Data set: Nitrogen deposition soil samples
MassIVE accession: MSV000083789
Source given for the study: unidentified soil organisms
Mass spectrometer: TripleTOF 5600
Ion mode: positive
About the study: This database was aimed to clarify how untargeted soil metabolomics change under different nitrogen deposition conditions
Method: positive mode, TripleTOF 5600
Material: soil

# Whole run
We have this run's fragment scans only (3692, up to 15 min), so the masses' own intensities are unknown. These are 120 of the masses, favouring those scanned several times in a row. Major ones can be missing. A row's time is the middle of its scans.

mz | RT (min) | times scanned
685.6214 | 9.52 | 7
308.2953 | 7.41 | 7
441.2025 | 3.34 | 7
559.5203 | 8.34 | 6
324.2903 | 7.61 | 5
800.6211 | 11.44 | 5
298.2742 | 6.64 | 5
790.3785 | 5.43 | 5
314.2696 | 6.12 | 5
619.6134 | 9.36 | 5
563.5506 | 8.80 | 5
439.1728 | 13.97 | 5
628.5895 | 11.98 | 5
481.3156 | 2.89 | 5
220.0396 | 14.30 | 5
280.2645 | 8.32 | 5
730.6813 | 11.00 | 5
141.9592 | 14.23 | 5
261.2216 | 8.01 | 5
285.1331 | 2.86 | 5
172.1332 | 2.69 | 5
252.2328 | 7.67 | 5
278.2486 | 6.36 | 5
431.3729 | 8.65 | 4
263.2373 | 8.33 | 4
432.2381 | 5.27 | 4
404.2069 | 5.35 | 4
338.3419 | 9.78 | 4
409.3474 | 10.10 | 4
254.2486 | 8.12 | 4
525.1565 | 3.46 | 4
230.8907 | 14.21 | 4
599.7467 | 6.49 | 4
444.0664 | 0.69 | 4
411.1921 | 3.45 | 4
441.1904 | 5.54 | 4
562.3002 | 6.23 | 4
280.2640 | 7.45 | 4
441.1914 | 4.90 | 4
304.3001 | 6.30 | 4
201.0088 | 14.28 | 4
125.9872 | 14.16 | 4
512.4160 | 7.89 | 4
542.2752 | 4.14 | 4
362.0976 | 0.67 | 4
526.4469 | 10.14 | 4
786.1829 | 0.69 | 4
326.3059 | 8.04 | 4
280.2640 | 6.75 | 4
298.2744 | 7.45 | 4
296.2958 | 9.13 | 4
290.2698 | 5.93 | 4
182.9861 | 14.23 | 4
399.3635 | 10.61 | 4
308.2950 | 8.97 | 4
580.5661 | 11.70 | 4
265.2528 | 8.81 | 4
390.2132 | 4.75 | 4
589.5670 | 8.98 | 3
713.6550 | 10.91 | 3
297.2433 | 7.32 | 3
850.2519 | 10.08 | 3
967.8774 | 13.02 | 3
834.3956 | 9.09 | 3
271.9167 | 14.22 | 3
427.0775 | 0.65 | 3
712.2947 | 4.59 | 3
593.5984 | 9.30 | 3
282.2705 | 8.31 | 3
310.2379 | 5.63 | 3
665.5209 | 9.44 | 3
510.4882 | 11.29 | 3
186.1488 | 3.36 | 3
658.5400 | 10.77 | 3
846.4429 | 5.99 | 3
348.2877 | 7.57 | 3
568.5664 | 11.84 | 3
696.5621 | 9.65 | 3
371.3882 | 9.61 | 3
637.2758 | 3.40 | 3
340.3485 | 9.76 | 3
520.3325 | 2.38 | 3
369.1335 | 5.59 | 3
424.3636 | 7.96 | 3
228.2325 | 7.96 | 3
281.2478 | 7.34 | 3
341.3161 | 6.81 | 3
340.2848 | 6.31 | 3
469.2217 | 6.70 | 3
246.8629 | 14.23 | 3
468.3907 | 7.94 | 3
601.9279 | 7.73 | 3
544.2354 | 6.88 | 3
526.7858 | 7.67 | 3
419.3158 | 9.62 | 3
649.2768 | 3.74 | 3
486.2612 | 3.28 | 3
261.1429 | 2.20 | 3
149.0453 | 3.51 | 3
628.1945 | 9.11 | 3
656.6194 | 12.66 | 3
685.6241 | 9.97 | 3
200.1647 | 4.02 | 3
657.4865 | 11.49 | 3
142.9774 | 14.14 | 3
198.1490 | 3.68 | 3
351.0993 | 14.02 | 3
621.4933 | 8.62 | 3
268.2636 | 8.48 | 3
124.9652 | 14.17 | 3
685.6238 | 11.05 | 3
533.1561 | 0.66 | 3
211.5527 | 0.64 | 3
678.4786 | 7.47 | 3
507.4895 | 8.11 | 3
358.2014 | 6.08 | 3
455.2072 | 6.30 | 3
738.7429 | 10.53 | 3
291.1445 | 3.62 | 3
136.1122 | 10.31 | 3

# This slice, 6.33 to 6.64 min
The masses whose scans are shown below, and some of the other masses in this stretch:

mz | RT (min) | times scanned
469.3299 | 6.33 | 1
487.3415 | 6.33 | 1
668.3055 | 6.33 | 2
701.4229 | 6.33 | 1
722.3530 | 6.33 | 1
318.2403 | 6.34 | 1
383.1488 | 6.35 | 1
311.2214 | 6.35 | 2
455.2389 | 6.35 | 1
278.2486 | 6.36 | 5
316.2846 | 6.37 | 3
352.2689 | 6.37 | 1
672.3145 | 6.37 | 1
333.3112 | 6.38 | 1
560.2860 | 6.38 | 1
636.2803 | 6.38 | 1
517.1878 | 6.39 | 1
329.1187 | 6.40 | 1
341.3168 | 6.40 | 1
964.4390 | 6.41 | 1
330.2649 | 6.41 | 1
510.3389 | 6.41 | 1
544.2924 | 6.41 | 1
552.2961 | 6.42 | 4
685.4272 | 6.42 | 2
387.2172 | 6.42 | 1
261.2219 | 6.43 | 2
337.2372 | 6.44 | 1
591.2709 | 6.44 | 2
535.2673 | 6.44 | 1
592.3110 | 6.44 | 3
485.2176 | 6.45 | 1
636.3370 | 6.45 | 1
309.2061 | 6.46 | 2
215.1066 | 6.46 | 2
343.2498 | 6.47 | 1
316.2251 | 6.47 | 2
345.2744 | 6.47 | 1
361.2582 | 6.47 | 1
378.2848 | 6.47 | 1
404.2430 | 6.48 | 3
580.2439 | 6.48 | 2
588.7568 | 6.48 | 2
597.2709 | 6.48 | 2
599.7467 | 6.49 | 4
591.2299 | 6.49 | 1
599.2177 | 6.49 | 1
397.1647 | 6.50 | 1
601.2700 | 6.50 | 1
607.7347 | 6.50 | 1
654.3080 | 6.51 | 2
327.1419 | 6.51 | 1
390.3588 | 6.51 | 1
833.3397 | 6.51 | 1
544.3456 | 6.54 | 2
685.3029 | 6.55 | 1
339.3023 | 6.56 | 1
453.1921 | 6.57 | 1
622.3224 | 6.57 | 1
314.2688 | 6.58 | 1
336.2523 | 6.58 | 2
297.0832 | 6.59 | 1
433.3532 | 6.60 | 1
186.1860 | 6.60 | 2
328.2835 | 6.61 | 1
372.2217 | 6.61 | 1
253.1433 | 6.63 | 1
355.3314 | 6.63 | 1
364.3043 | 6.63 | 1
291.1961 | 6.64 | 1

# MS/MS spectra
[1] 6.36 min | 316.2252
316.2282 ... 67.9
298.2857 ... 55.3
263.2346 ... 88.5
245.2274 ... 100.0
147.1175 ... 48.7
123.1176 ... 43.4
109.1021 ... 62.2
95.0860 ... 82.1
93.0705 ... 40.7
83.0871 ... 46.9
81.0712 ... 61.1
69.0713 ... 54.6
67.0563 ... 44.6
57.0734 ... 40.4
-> Ion formula probably C18H31NNaO2+. Another ion of the same compound would help confirm this. Estimated probability 0.87.
Annotated peaks: 69.0713: C5H9+; 81.0712: C6H9+; 83.0871: C6H11+; 93.0705: C7H9+; 95.0860: C7H11+; 109.1021: C8H13+; 123.1176: C9H15+ (C9H16NNaO2 lost); 147.1175: C11H15+ (C7H16NNaO2 lost); 245.2274: C18H29+ (H2NNaO2 lost); 316.2282: C18H31NNaO2+ precursor

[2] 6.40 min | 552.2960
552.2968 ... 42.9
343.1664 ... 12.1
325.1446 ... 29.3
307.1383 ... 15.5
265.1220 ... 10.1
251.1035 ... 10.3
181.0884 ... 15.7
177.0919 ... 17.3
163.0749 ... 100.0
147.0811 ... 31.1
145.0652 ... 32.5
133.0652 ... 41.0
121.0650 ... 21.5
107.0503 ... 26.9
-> Ion formula probably C32H42NO7+. This scan alone may not settle the call. Estimated probability 0.79.
Annotated peaks: 107.0503: C7H7O+; 121.0650: C8H9O+; 133.0652: C9H9O+; 145.0652: C10H9O+; 147.0811: C10H11O+; 163.0749: C10H11O2+; 177.0919: C11H13O2+; 265.1220: C18H17O2+; 325.1446: C20H21O4+; 552.2968: C32H42NO7+ precursor

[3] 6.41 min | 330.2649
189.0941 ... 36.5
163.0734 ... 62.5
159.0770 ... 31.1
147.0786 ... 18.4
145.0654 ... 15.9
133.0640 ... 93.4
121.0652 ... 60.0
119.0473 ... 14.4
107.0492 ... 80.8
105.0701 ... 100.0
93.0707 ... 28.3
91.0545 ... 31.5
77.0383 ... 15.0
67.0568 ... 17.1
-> Ion formula probably C18H36NO4+. Estimated probability 0.77.
Annotated peaks: 77.0383: C6H5+; 91.0545: C7H7+; 93.0707: C7H9+; 105.0701: C8H9+; 107.0492: C7H7O+; 121.0652: C8H9O+; 133.0640: C9H9O+; 145.0654: C10H9O+

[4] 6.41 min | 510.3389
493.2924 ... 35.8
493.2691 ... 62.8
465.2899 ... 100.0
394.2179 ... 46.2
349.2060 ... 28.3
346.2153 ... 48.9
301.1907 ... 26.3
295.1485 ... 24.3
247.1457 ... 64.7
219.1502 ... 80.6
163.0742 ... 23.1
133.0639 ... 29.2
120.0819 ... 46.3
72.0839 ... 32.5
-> Fragments with one fitting formula: 120.0819 C8H10N+. Commonly read as 120.0819 (phenylalanine immonium), though other structures fit.

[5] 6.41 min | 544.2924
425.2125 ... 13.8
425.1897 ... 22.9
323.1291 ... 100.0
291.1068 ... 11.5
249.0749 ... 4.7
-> Ion C30H42NO8+, likely [M+NH4]+ of C30H38O8; structure open. This scan alone may not settle the call. Estimated probability 0.91.
Annotated peaks: 249.0749: C13H13O5+; 291.1068: C12H19O8+; 323.1291: C20H19O4+; 425.2125: C29H29O3+
Chance of each structure for C30H38O8 [M+NH4]+: 0.39 COc1cc(C2Oc3c(OC)cc(C=CCOC(=O)CC(C)C)cc3C2COC(=O)CC(C)C)ccc1O; 0.61 other

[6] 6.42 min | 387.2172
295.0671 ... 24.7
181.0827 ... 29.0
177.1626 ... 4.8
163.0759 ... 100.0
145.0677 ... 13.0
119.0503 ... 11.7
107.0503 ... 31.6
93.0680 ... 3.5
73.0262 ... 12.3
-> Ion formula probably C23H31O5+. This scan alone may not settle the call. Estimated probability 0.77.
Annotated peaks: 107.0503: C7H7O+; 119.0503: C8H7O+; 163.0759: C10H11O2+; 177.1626: C13H21+
Chance of each structure for C23H30O5 [M+H]+: 0.10 CC=Cc1ccc(OC(C)C(OC(C)C)c2ccc(O)c(CO)c2)c(OC)c1; 0.03 CC=Cc1ccc(OC(C)C(OCCC)c2ccc(O)c(CO)c2)c(OC)c1; 0.87 other

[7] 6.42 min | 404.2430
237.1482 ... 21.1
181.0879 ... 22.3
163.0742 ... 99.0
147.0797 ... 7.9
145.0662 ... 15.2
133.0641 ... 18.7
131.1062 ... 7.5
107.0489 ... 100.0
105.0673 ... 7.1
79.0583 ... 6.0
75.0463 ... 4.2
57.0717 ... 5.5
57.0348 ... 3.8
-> The ion is C23H34NO5+. Estimated probability 0.98.
Annotated peaks: 107.0489: C7H7O+; 131.1062: C7H15O2+; 133.0641: C9H9O+; 145.0662: C10H9O+; 147.0797: C10H11O+; 181.0879: C10H13O3+; 237.1482: C14H21O3+ (C9H13NO2 lost)

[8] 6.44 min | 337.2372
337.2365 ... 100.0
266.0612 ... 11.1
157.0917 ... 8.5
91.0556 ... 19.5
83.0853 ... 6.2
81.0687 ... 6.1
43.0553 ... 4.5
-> Ion formula probably C20H33O4+. Estimated probability 0.74.
Annotated peaks: 43.0553: C3H7+; 81.0687: C6H9+; 83.0853: C6H11+; 91.0556: C7H7+; 337.2365: C20H33O4+ precursor
Chance of each structure for C20H32O4 [M+H]+: 0.12 COC(=O)CC(C)CC(C)C(OCOCc1ccccc1)C(C)C; 0.03 CC(CC(O)C(C)C(=O)OCc1ccccc1)CC(O)C(C)(C)C; 0.85 other

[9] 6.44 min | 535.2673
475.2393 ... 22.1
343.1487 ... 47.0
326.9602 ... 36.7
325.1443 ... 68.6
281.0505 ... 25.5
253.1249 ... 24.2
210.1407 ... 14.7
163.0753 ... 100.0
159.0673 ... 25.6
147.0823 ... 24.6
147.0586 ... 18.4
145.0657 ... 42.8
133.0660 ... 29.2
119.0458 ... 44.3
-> Ion formula probably C32H39O7+. Another ion of the same compound would help confirm this. Estimated probability 0.77.
Annotated peaks: 133.0660: C9H9O+; 145.0657: C10H9O+; 147.0823: C10H11O+; 163.0753: C10H11O2+; 253.1249: C17H17O2+; 325.1443: C20H21O4+

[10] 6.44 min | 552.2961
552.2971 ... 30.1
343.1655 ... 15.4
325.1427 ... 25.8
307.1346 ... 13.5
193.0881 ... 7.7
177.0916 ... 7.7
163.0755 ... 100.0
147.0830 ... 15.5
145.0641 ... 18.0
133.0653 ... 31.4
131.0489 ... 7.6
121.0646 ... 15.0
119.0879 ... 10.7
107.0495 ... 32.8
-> Ion formula probably C32H42NO7+. Estimated probability 0.80.
Annotated peaks: 107.0495: C7H7O+; 121.0646: C8H9O+; 131.0489: C9H7O+; 133.0653: C9H9O+; 145.0641: C10H9O+; 163.0755: C10H11O2+; 177.0916: C11H13O2+; 193.0881: C11H13O3+; 307.1346: C20H19O3+; 325.1427: C20H21O4+; 552.2971: C32H42NO7+ precursor

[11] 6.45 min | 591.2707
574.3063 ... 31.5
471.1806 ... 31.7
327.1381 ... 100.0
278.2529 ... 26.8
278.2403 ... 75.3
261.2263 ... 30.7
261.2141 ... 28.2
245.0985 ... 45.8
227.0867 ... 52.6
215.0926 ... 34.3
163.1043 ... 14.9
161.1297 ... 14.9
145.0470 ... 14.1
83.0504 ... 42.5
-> Unknown.

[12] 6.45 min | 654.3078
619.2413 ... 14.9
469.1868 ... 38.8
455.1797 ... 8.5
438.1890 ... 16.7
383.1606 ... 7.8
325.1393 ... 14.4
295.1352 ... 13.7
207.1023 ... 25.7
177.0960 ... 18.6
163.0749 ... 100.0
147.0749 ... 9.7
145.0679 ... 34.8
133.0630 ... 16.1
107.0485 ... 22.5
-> Ion formula probably C39H44NO8+. This scan alone may not settle the call. Estimated probability 0.73.
Annotated peaks: 107.0485: C7H7O+; 163.0749: C10H11O2+; 207.1023: C12H15O3+; 295.1352: C19H19O3+; 438.1890: C25H28NO6+; 469.1868: C26H29O8+ (C13H15N lost)

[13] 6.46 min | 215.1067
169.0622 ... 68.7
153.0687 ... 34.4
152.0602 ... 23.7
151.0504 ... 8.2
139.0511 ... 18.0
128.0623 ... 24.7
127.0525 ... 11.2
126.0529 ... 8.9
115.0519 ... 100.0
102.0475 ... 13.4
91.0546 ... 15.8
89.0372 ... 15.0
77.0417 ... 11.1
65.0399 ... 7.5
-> Fragments with one fitting formula: 91.0546 C7H7+, 65.0399 C5H5+. Commonly read as 91.0546 (benzyl or tropylium), though other structures fit.

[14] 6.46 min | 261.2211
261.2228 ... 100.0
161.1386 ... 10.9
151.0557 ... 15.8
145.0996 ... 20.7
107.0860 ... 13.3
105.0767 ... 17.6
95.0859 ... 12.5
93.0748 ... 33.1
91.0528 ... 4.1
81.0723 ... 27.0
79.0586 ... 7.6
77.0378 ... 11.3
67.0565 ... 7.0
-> Ion formula probably C18H29O+.

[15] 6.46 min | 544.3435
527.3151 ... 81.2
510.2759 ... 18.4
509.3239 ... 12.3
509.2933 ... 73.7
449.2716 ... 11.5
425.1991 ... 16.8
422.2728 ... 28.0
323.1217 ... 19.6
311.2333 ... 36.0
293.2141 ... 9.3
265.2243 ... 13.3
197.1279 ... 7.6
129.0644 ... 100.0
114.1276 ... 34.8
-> Losses from the precursor: NH3 to 527.3151. Fragments with one fitting formula: 114.1276 C7H16N+.

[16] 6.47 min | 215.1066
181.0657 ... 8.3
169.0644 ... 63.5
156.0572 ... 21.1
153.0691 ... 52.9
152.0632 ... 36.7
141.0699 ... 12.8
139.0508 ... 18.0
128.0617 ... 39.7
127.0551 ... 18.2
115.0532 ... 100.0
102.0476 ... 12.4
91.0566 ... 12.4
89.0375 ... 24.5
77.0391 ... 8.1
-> Ion C14H15O2+, likely [M+H]+ of C14H14O2; structure open. Estimated probability 0.72.
Annotated peaks: 77.0391: C6H5+ (C8H10O2 lost); 89.0375: C7H5+ (C7H10O2 lost); 115.0532: C9H7+ (C5H8O2 lost); 127.0551: C10H7+ (C4H8O2 lost); 141.0699: C11H9+ (C3H6O2 lost); 153.0691: C12H9+ (C2H6O2 lost); 169.0644: C12H9O+ (C2H6O lost); 181.0657: C13H9O+

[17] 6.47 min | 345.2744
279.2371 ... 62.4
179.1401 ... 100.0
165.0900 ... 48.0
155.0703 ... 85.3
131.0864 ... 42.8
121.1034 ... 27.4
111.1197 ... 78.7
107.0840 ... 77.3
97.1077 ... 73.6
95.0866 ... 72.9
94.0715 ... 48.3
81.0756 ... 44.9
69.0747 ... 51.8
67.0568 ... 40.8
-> Fragments with one fitting formula: 131.0864 C10H11+, 95.0866 C7H11+.

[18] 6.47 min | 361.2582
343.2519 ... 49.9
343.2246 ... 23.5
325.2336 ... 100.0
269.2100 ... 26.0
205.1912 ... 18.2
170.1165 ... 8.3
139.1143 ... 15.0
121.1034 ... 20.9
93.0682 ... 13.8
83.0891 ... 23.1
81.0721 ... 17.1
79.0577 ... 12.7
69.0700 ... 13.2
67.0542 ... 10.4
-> The ion is C19H37O6+. Another ion of the same compound would help confirm this.

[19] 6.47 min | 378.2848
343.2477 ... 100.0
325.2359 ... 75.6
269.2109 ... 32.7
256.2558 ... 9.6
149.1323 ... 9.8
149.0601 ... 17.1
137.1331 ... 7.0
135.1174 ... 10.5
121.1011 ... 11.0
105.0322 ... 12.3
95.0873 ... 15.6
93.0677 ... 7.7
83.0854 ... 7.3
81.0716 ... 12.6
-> Tentatively the lipid MG 16:1;O2 (C19H36O6, [M+NH4]+). Estimated probability 0.62.
Annotated peaks: 81.0716: C6H9+; 83.0854: C6H11+; 95.0873: C7H11+; 121.1011: C9H13+; 135.1174: C10H15+; 137.1331: C10H17+; 149.0601: C9H9O2+; 149.1323: C11H17+; 269.2109: C16H29O3+; 325.2359: C19H33O4+ (2 H2O + NH3 lost); 343.2477: C19H35O5+ (H2O + NH3 lost)

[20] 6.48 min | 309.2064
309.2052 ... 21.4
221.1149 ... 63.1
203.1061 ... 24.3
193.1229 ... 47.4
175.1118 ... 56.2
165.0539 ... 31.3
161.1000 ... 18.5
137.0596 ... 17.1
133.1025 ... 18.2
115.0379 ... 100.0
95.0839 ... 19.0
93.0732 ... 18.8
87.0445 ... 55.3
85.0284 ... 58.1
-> Ion C18H29O4+, likely [M+H]+ of C18H28O4; structure open. Estimated probability 0.81.
Annotated peaks: 85.0284: C4H5O2+; 87.0445: C4H7O2+; 115.0379: C5H7O3+ (C13H22O lost); 133.1025: C10H13+ (C8H16O4 lost); 137.0596: C8H9O2+ (C10H20O2 lost); 165.0539: C9H9O3+ (C9H20O lost); 175.1118: C12H15O+ (C6H14O3 lost); 193.1229: C12H17O2+ (C6H12O2 lost); 309.2052: C18H29O4+ precursor

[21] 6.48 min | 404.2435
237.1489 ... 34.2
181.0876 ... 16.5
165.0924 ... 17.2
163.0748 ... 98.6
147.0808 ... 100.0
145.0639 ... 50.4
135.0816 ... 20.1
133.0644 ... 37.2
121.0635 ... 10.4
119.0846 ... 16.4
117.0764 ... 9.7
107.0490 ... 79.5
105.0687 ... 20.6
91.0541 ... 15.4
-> The ion is C23H34NO5+. Estimated probability 0.98.
Annotated peaks: 91.0541: C7H7+; 105.0687: C8H9+; 107.0490: C7H7O+; 119.0846: C9H11+; 133.0644: C9H9O+; 135.0816: C9H11O+; 145.0639: C10H9O+; 147.0808: C10H11O+; 163.0748: C10H11O2+; 165.0924: C10H13O2+; 181.0876: C10H13O3+; 237.1489: C14H21O3+ (C9H13NO2 lost)

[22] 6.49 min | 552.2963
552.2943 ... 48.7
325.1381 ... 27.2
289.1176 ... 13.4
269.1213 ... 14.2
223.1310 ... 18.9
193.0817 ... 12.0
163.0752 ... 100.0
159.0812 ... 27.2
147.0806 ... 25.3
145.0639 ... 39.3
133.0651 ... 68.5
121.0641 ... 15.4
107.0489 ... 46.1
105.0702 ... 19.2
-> Ion formula probably C32H42NO7+. This scan alone may not settle the call. Estimated probability 0.79.
Annotated peaks: 105.0702: C8H9+; 107.0489: C7H7O+; 121.0641: C8H9O+; 133.0651: C9H9O+; 145.0639: C10H9O+; 147.0806: C10H11O+; 159.0812: C11H11O+; 163.0752: C10H11O2+; 552.2943: C32H42NO7+ precursor

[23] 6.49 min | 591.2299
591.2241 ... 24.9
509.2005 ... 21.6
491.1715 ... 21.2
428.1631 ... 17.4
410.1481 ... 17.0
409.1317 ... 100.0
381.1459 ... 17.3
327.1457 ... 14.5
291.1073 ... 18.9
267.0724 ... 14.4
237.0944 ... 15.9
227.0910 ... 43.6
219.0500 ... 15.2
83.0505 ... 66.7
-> Ion formula probably C26H39O15+. Estimated probability 0.57.
Annotated peaks: 83.0505: C5H7O+; 219.0500: C8H11O7+; 227.0910: C11H15O5+; 267.0724: C9H15O9+; 291.1073: C12H19O8+; 327.1457: C16H23O7+; 409.1317: C16H25O12+ (C10H14O3 lost); 509.2005: C25H33O11+; 591.2241: C26H39O15+ precursor

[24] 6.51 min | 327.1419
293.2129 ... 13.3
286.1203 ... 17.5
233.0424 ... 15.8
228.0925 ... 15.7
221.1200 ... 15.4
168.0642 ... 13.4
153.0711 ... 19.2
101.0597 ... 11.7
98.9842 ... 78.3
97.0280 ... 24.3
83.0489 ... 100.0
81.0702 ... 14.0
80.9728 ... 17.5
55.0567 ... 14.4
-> Fragments with one fitting formula: 81.0702 C6H9+.

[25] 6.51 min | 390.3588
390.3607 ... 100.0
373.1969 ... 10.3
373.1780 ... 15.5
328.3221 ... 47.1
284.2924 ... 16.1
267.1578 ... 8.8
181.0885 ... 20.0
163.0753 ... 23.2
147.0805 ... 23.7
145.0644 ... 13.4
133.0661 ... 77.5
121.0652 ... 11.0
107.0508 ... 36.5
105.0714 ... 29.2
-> Ion formula probably C22H48NO4+.

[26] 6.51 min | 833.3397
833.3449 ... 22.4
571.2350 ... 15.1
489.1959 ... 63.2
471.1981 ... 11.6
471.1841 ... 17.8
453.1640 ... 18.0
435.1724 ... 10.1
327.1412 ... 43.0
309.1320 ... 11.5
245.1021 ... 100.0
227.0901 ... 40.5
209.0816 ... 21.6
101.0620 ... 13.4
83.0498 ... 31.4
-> Ion formula probably C38H57O20+. Estimated probability 0.79.
Annotated peaks: 83.0498: C5H7O+; 209.0816: C11H13O4+; 227.0901: C11H15O5+; 245.1021: C11H17O6+; 309.1320: C16H21O6+; 327.1412: C23H19O2+; 471.1841: C22H31O11+; 489.1959: C22H33O12+; 571.2350: C27H39O13+; 833.3449: C38H57O20+ precursor

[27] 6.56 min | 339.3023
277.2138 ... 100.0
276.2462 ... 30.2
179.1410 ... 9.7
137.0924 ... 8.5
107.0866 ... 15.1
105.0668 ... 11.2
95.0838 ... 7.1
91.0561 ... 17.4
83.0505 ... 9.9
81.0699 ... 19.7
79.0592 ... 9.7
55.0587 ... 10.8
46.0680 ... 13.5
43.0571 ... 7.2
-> Ion formula probably C20H39N2O2+. Another ion of the same compound would help confirm this.

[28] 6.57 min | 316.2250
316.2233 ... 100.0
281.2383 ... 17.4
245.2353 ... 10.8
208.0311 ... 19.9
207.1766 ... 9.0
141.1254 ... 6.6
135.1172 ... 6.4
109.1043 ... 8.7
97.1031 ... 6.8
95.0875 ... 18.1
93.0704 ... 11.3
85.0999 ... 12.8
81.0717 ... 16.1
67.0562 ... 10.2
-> The ion is C18H31NNaO2+. Another ion of the same compound would help confirm this.

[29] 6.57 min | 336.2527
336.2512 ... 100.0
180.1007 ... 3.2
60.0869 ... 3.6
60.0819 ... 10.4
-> The ion is C18H35NNaO3+. Another ion of the same compound would help confirm this. Estimated probability 0.98.
Annotated peaks: 60.0819: C3H10N+; 180.1007: C8H15NNaO2+ (C10H20O lost); 336.2512: C18H35NNaO3+ precursor

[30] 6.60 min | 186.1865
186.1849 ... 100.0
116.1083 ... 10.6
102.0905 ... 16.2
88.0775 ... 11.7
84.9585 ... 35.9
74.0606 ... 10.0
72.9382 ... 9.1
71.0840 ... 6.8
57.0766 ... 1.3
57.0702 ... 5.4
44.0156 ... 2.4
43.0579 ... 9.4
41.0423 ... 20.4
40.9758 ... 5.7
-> The ion is C11H24NO+.

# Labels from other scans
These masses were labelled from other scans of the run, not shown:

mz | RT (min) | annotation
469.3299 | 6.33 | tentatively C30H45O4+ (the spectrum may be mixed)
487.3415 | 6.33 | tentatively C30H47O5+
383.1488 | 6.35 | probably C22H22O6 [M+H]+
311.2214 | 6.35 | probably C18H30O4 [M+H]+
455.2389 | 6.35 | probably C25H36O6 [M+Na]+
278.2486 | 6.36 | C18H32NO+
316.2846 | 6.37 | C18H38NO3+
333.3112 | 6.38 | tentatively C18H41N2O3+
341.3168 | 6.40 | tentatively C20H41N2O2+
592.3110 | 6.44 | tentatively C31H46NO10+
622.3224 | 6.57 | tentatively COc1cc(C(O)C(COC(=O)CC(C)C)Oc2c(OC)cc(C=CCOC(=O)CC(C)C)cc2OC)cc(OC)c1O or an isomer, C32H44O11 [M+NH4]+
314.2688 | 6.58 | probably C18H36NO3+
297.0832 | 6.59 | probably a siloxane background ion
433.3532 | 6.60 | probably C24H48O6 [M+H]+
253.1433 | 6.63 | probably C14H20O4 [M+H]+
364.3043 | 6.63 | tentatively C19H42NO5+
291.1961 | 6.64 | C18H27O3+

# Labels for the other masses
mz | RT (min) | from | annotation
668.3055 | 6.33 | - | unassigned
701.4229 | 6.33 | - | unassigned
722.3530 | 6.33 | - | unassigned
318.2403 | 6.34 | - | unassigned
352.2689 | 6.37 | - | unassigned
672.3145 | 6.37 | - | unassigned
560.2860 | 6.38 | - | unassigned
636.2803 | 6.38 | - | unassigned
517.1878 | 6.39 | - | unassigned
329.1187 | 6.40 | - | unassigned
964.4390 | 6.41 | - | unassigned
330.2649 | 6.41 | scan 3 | tentatively C18H36NO4+
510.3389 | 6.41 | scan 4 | unassigned
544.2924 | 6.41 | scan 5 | probably C30H38O8 [M+NH4]+
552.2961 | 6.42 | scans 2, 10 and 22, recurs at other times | tentatively C32H42NO7+ (perhaps background, or a peak's tail)
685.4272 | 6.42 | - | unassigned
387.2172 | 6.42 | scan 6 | tentatively C23H31O5+
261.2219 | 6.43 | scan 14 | tentatively C18H29O+
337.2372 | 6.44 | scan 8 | tentatively C20H33O4+
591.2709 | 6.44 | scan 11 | unassigned
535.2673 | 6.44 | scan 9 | tentatively C32H39O7+
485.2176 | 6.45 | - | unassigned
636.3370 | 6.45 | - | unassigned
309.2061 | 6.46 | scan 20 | probably C18H28O4 [M+H]+
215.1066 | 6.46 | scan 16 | probably C14H14O2 [M+H]+
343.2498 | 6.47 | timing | probably [M+H-H2O]+ of the molecule that gives 378.2848 (tentatively MG 16:1;O2)
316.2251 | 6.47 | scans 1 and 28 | tentatively C18H31NNaO2+
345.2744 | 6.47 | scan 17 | unassigned
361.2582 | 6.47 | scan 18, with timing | probably [M+H]+ of the molecule that gives 378.2848 (tentatively MG 16:1;O2)
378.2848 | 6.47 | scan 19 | tentatively MG 16:1;O2, C19H36O6 [M+NH4]+
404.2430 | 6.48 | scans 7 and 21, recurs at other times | C23H34NO5+ (perhaps background, or a peak's tail)
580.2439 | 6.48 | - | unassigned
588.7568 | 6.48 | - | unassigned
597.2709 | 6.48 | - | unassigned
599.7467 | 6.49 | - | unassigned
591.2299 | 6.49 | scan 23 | tentatively C26H39O15+
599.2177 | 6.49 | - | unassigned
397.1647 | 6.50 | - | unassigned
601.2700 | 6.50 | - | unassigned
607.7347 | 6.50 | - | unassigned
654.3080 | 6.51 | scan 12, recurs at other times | tentatively C39H44NO8+ (perhaps background, or a peak's tail)
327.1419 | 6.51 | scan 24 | unassigned
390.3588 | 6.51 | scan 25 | tentatively C22H48NO4+
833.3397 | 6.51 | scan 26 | tentatively C38H57O20+
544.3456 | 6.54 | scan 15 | unassigned
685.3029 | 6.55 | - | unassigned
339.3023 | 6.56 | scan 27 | tentatively C20H39N2O2+
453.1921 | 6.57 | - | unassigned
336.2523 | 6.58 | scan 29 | probably C18H35NNaO3+
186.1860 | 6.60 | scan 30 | probably C11H24NO+
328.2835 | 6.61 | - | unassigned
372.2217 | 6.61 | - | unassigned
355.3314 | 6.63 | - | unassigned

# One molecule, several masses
- At 6.47 min, 3 masses probably come from one molecule, tentatively MG 16:1;O2 (C19H36O6): 378.2848 [M+NH4]+, 361.2582 [M+H]+ and 343.2498 [M+H-H2O]+.